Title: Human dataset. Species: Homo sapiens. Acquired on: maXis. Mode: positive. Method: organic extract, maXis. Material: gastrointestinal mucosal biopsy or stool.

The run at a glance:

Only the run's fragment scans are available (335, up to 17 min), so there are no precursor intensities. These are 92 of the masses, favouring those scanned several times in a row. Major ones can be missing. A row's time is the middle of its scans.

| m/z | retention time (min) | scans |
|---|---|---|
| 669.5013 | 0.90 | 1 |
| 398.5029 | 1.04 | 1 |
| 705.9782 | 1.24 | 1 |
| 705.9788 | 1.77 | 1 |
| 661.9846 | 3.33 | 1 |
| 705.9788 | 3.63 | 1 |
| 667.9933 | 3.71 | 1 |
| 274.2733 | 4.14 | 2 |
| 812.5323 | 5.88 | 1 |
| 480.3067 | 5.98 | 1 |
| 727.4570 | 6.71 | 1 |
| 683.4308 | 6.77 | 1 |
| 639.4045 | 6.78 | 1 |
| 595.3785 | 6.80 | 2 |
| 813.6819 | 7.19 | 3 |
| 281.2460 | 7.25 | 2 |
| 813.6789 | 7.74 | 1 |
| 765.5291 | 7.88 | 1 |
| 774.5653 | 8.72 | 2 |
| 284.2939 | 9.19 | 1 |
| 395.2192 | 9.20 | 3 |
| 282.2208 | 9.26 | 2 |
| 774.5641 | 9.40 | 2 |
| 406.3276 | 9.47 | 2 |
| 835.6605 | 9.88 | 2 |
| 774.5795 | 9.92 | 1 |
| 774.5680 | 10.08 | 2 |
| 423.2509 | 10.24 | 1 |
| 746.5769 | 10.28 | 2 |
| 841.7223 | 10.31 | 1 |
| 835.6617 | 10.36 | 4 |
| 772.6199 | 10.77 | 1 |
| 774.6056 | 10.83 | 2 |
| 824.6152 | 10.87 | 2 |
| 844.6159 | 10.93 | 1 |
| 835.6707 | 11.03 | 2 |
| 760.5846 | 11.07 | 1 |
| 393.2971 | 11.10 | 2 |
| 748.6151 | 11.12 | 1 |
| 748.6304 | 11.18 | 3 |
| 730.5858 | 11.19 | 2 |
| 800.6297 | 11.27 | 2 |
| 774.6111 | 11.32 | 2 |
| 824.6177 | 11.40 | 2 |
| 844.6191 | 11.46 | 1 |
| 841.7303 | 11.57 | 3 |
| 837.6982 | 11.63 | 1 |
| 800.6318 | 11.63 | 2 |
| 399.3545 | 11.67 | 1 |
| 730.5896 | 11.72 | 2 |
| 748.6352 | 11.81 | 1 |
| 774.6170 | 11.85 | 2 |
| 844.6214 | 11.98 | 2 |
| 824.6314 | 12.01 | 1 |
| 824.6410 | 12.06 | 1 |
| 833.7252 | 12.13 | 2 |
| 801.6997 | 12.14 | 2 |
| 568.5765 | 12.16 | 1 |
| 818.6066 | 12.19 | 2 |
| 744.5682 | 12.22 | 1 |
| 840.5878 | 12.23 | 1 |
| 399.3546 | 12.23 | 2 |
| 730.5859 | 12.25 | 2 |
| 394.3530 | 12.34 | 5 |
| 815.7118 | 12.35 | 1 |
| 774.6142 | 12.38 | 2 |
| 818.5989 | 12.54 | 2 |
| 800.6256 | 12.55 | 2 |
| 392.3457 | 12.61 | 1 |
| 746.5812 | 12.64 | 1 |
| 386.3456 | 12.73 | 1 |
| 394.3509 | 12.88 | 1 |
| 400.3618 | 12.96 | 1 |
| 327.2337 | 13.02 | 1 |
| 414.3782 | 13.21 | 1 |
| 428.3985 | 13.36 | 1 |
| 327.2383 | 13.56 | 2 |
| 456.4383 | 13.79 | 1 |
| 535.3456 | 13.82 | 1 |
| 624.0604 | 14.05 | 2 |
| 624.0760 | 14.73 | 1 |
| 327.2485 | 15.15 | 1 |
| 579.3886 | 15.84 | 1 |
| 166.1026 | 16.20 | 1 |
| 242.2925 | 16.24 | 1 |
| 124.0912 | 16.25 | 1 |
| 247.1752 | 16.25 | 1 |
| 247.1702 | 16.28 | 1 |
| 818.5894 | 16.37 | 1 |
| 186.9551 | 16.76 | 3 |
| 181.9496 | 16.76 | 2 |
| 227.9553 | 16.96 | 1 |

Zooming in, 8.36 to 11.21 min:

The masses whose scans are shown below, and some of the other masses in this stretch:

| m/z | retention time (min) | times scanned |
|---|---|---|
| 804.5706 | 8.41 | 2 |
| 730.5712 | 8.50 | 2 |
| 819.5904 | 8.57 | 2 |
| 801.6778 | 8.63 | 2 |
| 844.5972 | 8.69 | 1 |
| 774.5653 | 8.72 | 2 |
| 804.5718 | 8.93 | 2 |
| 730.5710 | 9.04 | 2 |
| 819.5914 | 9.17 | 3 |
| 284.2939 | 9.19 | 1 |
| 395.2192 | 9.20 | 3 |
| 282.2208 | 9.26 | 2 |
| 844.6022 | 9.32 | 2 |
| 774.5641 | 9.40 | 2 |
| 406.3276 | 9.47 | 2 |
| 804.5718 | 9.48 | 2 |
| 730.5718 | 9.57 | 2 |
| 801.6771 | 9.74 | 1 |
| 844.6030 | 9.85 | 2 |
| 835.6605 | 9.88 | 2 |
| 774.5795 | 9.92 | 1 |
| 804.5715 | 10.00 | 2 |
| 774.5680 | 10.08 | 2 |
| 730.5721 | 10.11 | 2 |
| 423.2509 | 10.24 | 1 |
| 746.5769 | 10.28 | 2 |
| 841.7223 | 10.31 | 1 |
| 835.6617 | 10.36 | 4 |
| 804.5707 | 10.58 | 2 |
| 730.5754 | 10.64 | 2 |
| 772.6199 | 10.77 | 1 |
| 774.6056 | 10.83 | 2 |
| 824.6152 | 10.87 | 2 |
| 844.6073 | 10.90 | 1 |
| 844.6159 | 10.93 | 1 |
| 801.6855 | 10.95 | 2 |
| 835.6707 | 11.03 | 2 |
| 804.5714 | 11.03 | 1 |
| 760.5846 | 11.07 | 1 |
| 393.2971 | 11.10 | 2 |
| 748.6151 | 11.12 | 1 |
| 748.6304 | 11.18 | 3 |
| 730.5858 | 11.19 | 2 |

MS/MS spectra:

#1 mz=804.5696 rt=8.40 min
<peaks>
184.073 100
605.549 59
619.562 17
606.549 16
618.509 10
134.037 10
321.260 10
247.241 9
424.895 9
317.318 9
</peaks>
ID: Tentatively the lipid PS 37:1 (C43H82NO10P, [M+H]+). Confidence 0.57.
Assigned peaks: 247.241 = C18H31+; 317.318 = C23H41+; 321.260 = C17H37O5+; 605.549 = C39H73O4+; 618.509 = C38H68NO5+; 619.562 = C40H75O4+

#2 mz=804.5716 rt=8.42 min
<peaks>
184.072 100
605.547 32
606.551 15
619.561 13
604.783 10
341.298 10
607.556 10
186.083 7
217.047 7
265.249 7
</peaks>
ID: Likely the lipid PS 37:1 (C43H82NO10P, [M+H]+). Confidence 0.74.
Assigned peaks: 217.047 = C5H14O7P+; 605.547 = C39H73O4+; 619.561 = C40H75O4+

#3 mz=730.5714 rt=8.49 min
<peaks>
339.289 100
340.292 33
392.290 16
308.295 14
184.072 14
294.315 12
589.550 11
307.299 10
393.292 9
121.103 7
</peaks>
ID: The ion is C41H81NO7P+. Confidence 0.99.
Assigned peaks: 294.315 = C20H40N+; 307.299 = C21H39O+; 308.295 = C20H38NO+; 339.289 = C21H39O3+; 589.550 = C39H73O3+

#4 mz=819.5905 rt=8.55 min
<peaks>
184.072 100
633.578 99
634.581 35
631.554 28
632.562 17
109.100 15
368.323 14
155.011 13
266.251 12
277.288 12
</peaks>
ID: Tentatively the lipid PS 38:1 (C44H84NO10P, [M+H]+). The selected precursor is its M+1 isotope peak. Confidence 0.70.

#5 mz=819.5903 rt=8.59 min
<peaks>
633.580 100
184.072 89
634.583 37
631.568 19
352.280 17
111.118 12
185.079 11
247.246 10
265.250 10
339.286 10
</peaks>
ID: Likely the lipid PS 38:1 (C44H84NO10P, [M+H]+). The selected precursor is its M+1 isotope peak. Confidence 0.77.

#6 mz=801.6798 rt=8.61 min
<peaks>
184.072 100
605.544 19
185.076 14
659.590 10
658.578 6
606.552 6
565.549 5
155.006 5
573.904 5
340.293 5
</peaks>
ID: Ion C46H94N2O6P+, likely [M+H]+ of C46H93N2O6P; structure open. Confidence 0.83. Likely class: Sphingolipids.
Assigned peaks: 606.552 = C35H77NO4P+

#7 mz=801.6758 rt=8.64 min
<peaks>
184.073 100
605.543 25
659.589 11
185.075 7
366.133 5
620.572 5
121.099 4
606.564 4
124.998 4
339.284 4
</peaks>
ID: Ion C46H94N2O6P+, likely [M+H]+ of C46H93N2O6P; structure open. This scan alone may not settle the call. Confidence 0.76.

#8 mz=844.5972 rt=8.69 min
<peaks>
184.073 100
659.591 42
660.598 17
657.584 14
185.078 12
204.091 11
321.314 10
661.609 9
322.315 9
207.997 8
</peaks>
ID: Tentatively the lipid PS 40:2 (C46H86NO10P, [M+H]+). Confidence 0.57.
Assigned peaks: 321.314 = C22H41O+; 657.584 = C43H77O4+; 660.598 = C39H83NO4P+; 661.609 = C43H81O4+

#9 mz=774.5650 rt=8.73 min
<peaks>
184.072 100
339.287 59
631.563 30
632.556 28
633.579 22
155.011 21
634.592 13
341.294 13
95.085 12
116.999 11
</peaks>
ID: Tentatively the lipid PC 34:2;O (C42H80NO9P, [M+H]+). Confidence 0.57.
Assigned peaks: 95.085 = C7H11+; 339.287 = C21H39O3+; 631.563 = C41H75O4+; 633.579 = C41H77O4+

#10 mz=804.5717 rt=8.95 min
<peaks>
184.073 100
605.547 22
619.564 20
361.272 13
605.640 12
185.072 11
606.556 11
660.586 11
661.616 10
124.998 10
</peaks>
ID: Likely the lipid PS 37:1 (C43H82NO10P, [M+H]+). Confidence 0.77.
Assigned peaks: 361.272 = C23H37O3+; 605.547 = C39H73O4+; 619.564 = C40H75O4+

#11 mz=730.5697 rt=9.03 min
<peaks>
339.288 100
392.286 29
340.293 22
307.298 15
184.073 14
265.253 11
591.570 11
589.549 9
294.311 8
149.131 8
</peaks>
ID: The ion is C41H81NO7P+. Confidence 0.99.
Assigned peaks: 149.131 = C11H17+; 265.253 = C18H33O+; 307.298 = C21H39O+; 339.288 = C21H39O3+; 591.570 = C39H75O3+

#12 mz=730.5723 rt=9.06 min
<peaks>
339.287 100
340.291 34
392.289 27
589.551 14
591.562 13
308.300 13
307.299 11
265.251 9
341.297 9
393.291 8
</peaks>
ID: The ion is C41H81NO7P+. Confidence 0.99. Likely class: Glycerophospholipids.
Assigned peaks: 265.251 = C18H33O+; 307.299 = C21H39O+; 339.287 = C21H39O3+; 392.289 = C20H43NO4P+; 589.551 = C39H73O3+

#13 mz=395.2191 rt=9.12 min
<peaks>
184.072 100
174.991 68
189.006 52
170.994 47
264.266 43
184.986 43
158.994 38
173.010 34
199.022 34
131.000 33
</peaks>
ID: Likely metal adduct ion. This scan alone may not settle the call. Confidence 0.58.

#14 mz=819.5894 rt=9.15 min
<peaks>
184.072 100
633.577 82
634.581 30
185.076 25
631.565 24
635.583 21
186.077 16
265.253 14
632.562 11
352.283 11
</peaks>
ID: No formula scored well. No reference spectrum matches.

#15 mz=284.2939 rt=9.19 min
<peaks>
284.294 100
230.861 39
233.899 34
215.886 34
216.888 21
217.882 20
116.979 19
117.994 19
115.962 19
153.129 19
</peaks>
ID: Tentative composition C18H38NO+. Some main peaks are unassigned, so the spectrum may be mixed.

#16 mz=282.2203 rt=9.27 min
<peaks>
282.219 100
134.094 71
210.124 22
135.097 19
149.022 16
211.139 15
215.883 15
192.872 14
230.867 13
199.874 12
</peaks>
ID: Tentative composition C20H28N+. This scan alone may not settle the call. Some main peaks are unassigned, so the spectrum may be mixed.

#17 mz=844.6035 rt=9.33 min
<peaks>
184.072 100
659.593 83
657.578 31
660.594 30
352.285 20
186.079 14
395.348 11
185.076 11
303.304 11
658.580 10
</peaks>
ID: phosphatidylserine; PS 40:2; C46H86NO10P; [M+H]+. Sum composition; the individual chains are not resolved.
Assigned peaks: 303.304 = C22H39+; 352.285 = C21H38NO3+; 395.348 = C25H47O3+; 657.578 = C43H77O4+; 659.593 = C43H79O4+; 660.594 = C42H78NO4+

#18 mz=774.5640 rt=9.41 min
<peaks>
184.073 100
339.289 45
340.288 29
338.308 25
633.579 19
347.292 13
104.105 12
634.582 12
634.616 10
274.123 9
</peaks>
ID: Tentatively the lipid PC 34:2;O (C42H80NO9P, [M+H]+). Confidence 0.65.
Assigned peaks: 274.123 = C19H16NO+; 339.289 = C21H39O3+; 347.292 = C23H39O2+; 633.579 = C41H77O4+; 634.616 = C41H80NO3+

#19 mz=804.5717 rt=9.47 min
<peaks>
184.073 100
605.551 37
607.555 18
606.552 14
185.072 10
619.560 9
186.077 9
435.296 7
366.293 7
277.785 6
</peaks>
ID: Ion C43H83NO10P+, likely [M+H]+ of C43H82NO10P; structure open. Confidence 0.74.
Structure candidates for C43H82NO10P [M+H]+, most likely first: CCCCCCCCC=CCCCCCCCC(=O)OC(COC(=O)CCCCCCCCCCCCCCCCC)COP(=O)(O)OCC(NC)C(=O)O: 9%; PT(18:0/18:1(9Z)), CCCCCCCCC=CCCCCCCCC(=O)OC(COC(=O)CCCCCCCCCCCCCCCCC)COP(=O)(O)OC(C)C(N)C(=O)O: 7%; something else: 84%
Assigned peaks: 605.551 = C39H73O4+

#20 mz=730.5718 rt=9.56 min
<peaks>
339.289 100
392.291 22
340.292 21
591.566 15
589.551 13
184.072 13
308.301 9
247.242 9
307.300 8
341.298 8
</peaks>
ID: The ion is C41H81NO7P+. Confidence 0.99.
Assigned peaks: 247.242 = C18H31+; 307.300 = C21H39O+; 339.289 = C21H39O3+; 589.551 = C39H73O3+

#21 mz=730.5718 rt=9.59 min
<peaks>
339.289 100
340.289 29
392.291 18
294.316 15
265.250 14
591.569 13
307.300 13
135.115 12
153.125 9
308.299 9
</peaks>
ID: The ion is C41H81NO7P+. Confidence 0.99.
Assigned peaks: 265.250 = C18H33O+; 294.316 = C20H40N+; 307.300 = C21H39O+; 339.289 = C21H39O3+; 591.569 = C39H75O3+

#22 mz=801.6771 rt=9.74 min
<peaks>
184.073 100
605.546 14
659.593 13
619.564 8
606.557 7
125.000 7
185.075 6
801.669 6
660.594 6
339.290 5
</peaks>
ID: Tentative composition C46H94N2O6P+. Confidence 0.57.
Assigned peaks: 125.000 = C2H6O4P+; 606.557 = C35H77NO4P+

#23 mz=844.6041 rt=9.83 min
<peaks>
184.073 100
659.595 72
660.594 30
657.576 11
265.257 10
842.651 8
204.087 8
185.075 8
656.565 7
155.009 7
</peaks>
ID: Level 3: PS 40:2 | C46H86NO10P | [M+H]+.
Assigned peaks: 155.009 = C3H8O5P+; 204.087 = C8H14NO5+; 659.595 = C43H79O4+; 660.594 = C42H78NO4+

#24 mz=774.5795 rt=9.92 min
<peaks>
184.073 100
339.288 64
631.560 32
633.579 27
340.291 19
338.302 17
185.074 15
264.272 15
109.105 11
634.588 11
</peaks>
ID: No formula scored well. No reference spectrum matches.

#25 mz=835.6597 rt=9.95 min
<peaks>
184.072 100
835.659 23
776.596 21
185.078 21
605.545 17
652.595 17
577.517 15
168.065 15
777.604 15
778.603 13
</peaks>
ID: Tentative composition C47H93N2NaO6P+. Another ion of the same compound would help confirm this. Confidence 0.61.
Assigned peaks: 168.065 = C8H10NO3+; 776.596 = C44H84NNaO6P+; 777.604 = C45H87NaO6P+; 778.603 = C44H86NNaO6P+; 835.659 = C47H93N2NaO6P+ precursor

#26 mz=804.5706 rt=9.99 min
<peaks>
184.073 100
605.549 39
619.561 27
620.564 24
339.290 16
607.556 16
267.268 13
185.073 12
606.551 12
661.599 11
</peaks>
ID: Likely the lipid PS 37:1 (C43H82NO10P, [M+H]+). Confidence 0.74.
Assigned peaks: 267.268 = C18H35O+; 339.290 = C21H39O3+; 605.549 = C39H73O4+; 661.599 = C39H81O7+

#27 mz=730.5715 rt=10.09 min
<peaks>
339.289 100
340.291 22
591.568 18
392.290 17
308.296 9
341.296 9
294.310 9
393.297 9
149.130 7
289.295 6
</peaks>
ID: The ion is C41H81NO7P+. Confidence 0.97.
Assigned peaks: 308.296 = C20H38NO+; 339.289 = C21H39O3+; 392.290 = C20H43NO4P+; 393.297 = C24H41O4+; 591.568 = C39H75O3+

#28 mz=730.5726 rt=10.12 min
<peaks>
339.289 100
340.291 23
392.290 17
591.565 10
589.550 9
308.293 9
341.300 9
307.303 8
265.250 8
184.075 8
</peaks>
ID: The ion is C41H81NO7P+. Confidence 0.99.
Assigned peaks: 265.250 = C18H33O+; 308.293 = C20H38NO+; 339.289 = C21H39O3+; 392.290 = C20H43NO4P+; 589.550 = C39H73O3+

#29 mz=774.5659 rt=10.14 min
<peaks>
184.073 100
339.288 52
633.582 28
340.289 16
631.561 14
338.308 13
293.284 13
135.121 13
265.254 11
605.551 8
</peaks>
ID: Tentative composition C42H81NO9P+. Confidence 0.52.
Assigned peaks: 293.284 = C20H37O+; 339.288 = C21H39O3+; 605.551 = C39H73O4+; 633.582 = C41H77O4+

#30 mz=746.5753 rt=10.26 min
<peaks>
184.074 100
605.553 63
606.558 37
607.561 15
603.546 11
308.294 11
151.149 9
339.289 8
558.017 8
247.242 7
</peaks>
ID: Precursor loses C2H8NO4P to 605.553. Low-mass fragments fit 151.149 C11H19+. No formula scored well. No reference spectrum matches.

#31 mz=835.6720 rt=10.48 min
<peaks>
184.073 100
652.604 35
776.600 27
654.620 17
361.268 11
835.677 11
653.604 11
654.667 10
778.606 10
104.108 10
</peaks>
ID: Tentative composition C47H93N2NaO6P+. The call may need more than this one scan. Confidence 0.55.
Assigned peaks: 104.108 = C5H14NO+; 652.604 = C44H78NO2+; 778.606 = C44H86NNaO6P+

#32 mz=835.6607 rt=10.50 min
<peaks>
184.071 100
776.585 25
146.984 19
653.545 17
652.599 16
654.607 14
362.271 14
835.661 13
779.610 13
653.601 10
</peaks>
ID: Tentative composition C47H93N2NaO6P+. The call may need more than this one scan.

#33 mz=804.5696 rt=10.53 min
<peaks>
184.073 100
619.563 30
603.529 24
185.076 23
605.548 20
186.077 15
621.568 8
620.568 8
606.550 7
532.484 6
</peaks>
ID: Likely the lipid PS 37:1 (C43H82NO10P, [M+H]+). Confidence 0.74.
Assigned peaks: 532.484 = C31H67NO3P+; 605.548 = C39H73O4+; 619.563 = C40H75O4+

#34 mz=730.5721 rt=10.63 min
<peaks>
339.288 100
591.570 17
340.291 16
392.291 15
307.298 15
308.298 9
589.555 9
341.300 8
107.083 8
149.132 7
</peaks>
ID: Ion C41H81NO7P+, likely [M+H]+ of C41H80NO7P; structure open. Confidence 0.94.
Assigned peaks: 149.132 = C11H17+; 307.298 = C21H39O+; 339.288 = C21H39O3+; 589.555 = C39H73O3+; 591.570 = C39H75O3+

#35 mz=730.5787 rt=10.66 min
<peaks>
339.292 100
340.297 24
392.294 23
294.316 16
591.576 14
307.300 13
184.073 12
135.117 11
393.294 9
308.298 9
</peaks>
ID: Tentative composition C41H81NO7P+. Confidence 0.59.
Assigned peaks: 135.117 = C10H15+; 294.316 = C20H40N+; 307.300 = C21H39O+

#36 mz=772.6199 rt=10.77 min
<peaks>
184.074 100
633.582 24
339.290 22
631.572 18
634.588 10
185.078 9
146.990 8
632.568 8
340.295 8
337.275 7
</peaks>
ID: ether phosphatidylcholine; PC O-36:2; C44H86NO7P; [M+H]+.
Assigned peaks: 339.290 = C21H39O3+; 632.568 = C37H79NO4P+; 633.582 = C41H77O4+

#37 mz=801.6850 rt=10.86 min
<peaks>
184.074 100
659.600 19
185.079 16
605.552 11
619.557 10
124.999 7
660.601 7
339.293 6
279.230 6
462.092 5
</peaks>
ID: Ion C46H94N2O6P+, likely [M+H]+ of C46H93N2O6P; structure open. Confidence 0.90.
Assigned peaks: 279.230 = C18H31O2+

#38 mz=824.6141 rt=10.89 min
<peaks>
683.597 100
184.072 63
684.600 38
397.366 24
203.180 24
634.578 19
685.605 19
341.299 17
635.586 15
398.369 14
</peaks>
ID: The ion is C47H87NO8P+. Confidence 0.97.
Assigned peaks: 203.180 = C15H23+; 397.366 = C25H49O3+; 634.578 = C40H76NO4+; 683.597 = C45H79O4+

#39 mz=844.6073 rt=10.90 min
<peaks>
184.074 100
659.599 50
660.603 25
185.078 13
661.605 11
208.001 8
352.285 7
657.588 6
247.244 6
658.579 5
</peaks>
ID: PS 40:2, C46H86NO10P, [M+H]+; phosphatidylserine by its class-specific fragments. Only the total of carbons and double bonds is known.
Assigned peaks: 352.285 = C21H38NO3+; 659.599 = C43H79O4+; 660.603 = C39H83NO4P+

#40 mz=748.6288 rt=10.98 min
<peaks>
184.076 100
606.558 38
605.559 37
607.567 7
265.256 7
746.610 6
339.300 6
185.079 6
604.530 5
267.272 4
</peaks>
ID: Tentatively the lipid SM 36:1;O2 (C41H83N2O6P, [M+NH4]+). Confidence 0.57.
Assigned peaks: 339.300 = C20H39N2O2+; 606.558 = C35H77NO4P+

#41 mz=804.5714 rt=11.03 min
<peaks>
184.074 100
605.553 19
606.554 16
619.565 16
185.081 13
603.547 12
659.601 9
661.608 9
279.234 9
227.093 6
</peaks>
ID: Likely the lipid PS 37:1 (C43H82NO10P, [M+H]+). Confidence 0.74.
Assigned peaks: 603.547 = C36H76O4P+; 619.565 = C40H75O4+

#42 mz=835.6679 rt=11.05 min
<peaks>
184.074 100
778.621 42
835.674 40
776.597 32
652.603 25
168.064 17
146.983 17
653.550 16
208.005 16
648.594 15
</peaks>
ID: Likely the lipid SM 44:4;O3 (C49H93N2O7P, [M+H-H2O]+). Confidence 0.74.
Assigned peaks: 146.983 = C4H4O4P+; 168.064 = C8H10NO3+; 652.603 = C44H78NO2+; 776.597 = C46H83NO6P+; 835.674 = C49H92N2O6P+ precursor

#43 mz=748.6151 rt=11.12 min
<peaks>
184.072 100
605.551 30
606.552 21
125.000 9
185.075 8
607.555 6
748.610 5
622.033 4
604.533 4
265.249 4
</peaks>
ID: Ion C42H87NO7P+, likely [M+H]+ of C42H86NO7P; structure open. Confidence 0.92.
Assigned peaks: 125.000 = C2H6O4P+; 605.551 = C39H73O4+; 606.552 = C35H77NO4P+; 748.610 = C42H87NO7P+ precursor

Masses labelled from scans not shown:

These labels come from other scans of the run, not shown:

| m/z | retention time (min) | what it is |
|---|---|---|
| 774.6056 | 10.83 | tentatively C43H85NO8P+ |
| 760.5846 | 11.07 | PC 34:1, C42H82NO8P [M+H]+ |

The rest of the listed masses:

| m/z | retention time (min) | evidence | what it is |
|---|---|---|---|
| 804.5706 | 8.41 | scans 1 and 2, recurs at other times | likely PS 37:1, C43H82NO10P [M+H]+ (perhaps background, or a peak's tail) |
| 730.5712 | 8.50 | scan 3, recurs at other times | C41H81NO7P+ (perhaps background, or a peak's tail) |
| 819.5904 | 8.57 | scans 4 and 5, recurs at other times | perhaps an isotope peak of C44H85NO10P+ (perhaps background, or a peak's tail) |
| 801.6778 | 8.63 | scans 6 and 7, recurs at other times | probably C46H93N2O6P [M+H]+ (perhaps background, or a peak's tail) |
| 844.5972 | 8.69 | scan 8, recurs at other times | tentatively PS 40:2, C46H86NO10P [M+H]+ (perhaps background, or a peak's tail) |
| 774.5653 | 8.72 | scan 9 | tentatively PC 34:2;O, C42H80NO9P [M+H]+ |
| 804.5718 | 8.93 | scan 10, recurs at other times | likely PS 37:1, C43H82NO10P [M+H]+ (perhaps background, or a peak's tail) |
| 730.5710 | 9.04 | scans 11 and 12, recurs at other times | C41H81NO7P+ (perhaps background, or a peak's tail) |
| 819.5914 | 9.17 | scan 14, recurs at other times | not assigned (perhaps background, or a peak's tail) |
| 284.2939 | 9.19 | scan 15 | tentatively C18H38NO+ (the spectrum may be mixed) |
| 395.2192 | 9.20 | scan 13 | probably a metal adduct ion |
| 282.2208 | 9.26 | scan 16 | tentatively C20H28N+ (the spectrum may be mixed) |
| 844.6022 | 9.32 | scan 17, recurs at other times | PS 40:2, C46H86NO10P [M+H]+ (perhaps background, or a peak's tail) |
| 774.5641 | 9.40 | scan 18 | tentatively PC 34:2;O, C42H80NO9P [M+H]+ |
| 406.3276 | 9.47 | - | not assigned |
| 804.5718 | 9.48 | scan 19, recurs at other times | probably C43H82NO10P [M+H]+ (perhaps background, or a peak's tail) |
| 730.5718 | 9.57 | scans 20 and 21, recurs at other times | C41H81NO7P+ (perhaps background, or a peak's tail) |
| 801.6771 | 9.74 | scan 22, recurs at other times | tentatively C46H94N2O6P+ (perhaps background, or a peak's tail) |
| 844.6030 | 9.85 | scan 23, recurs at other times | PS 40:2, C46H86NO10P [M+H]+ (perhaps background, or a peak's tail) |
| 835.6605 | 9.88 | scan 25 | tentatively C47H93N2NaO6P+ |
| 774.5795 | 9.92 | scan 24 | not assigned |
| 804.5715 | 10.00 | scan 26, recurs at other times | likely PS 37:1, C43H82NO10P [M+H]+ (perhaps background, or a peak's tail) |
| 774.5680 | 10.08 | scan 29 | tentatively C42H81NO9P+ |
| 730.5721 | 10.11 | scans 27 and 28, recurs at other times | C41H81NO7P+ (perhaps background, or a peak's tail) |
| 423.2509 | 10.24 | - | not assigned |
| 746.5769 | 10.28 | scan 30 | not assigned |
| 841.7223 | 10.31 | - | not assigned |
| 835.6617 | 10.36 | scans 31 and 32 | tentatively C47H93N2NaO6P+ |
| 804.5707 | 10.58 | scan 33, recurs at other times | likely PS 37:1, C43H82NO10P [M+H]+ (perhaps background, or a peak's tail) |
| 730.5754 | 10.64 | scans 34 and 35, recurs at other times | probably C41H80NO7P [M+H]+ (perhaps background, or a peak's tail) |
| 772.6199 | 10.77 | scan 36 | PC O-36:2, C44H86NO7P [M+H]+ |
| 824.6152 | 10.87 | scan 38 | C47H87NO8P+ |
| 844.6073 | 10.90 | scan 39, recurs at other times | PS 40:2, C46H86NO10P [M+H]+ (perhaps background, or a peak's tail) |
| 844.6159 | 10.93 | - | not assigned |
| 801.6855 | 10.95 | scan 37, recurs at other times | probably C46H93N2O6P [M+H]+ (perhaps background, or a peak's tail) |
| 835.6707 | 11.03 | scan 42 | likely SM 44:4;O3, C49H93N2O7P [M+H-H2O]+ |
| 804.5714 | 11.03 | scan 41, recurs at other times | likely PS 37:1, C43H82NO10P [M+H]+ (perhaps background, or a peak's tail) |
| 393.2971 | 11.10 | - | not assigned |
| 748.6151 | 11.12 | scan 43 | probably C42H86NO7P [M+H]+ |
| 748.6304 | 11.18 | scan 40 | tentatively SM 36:1;O2, C41H83N2O6P [M+NH4]+ |
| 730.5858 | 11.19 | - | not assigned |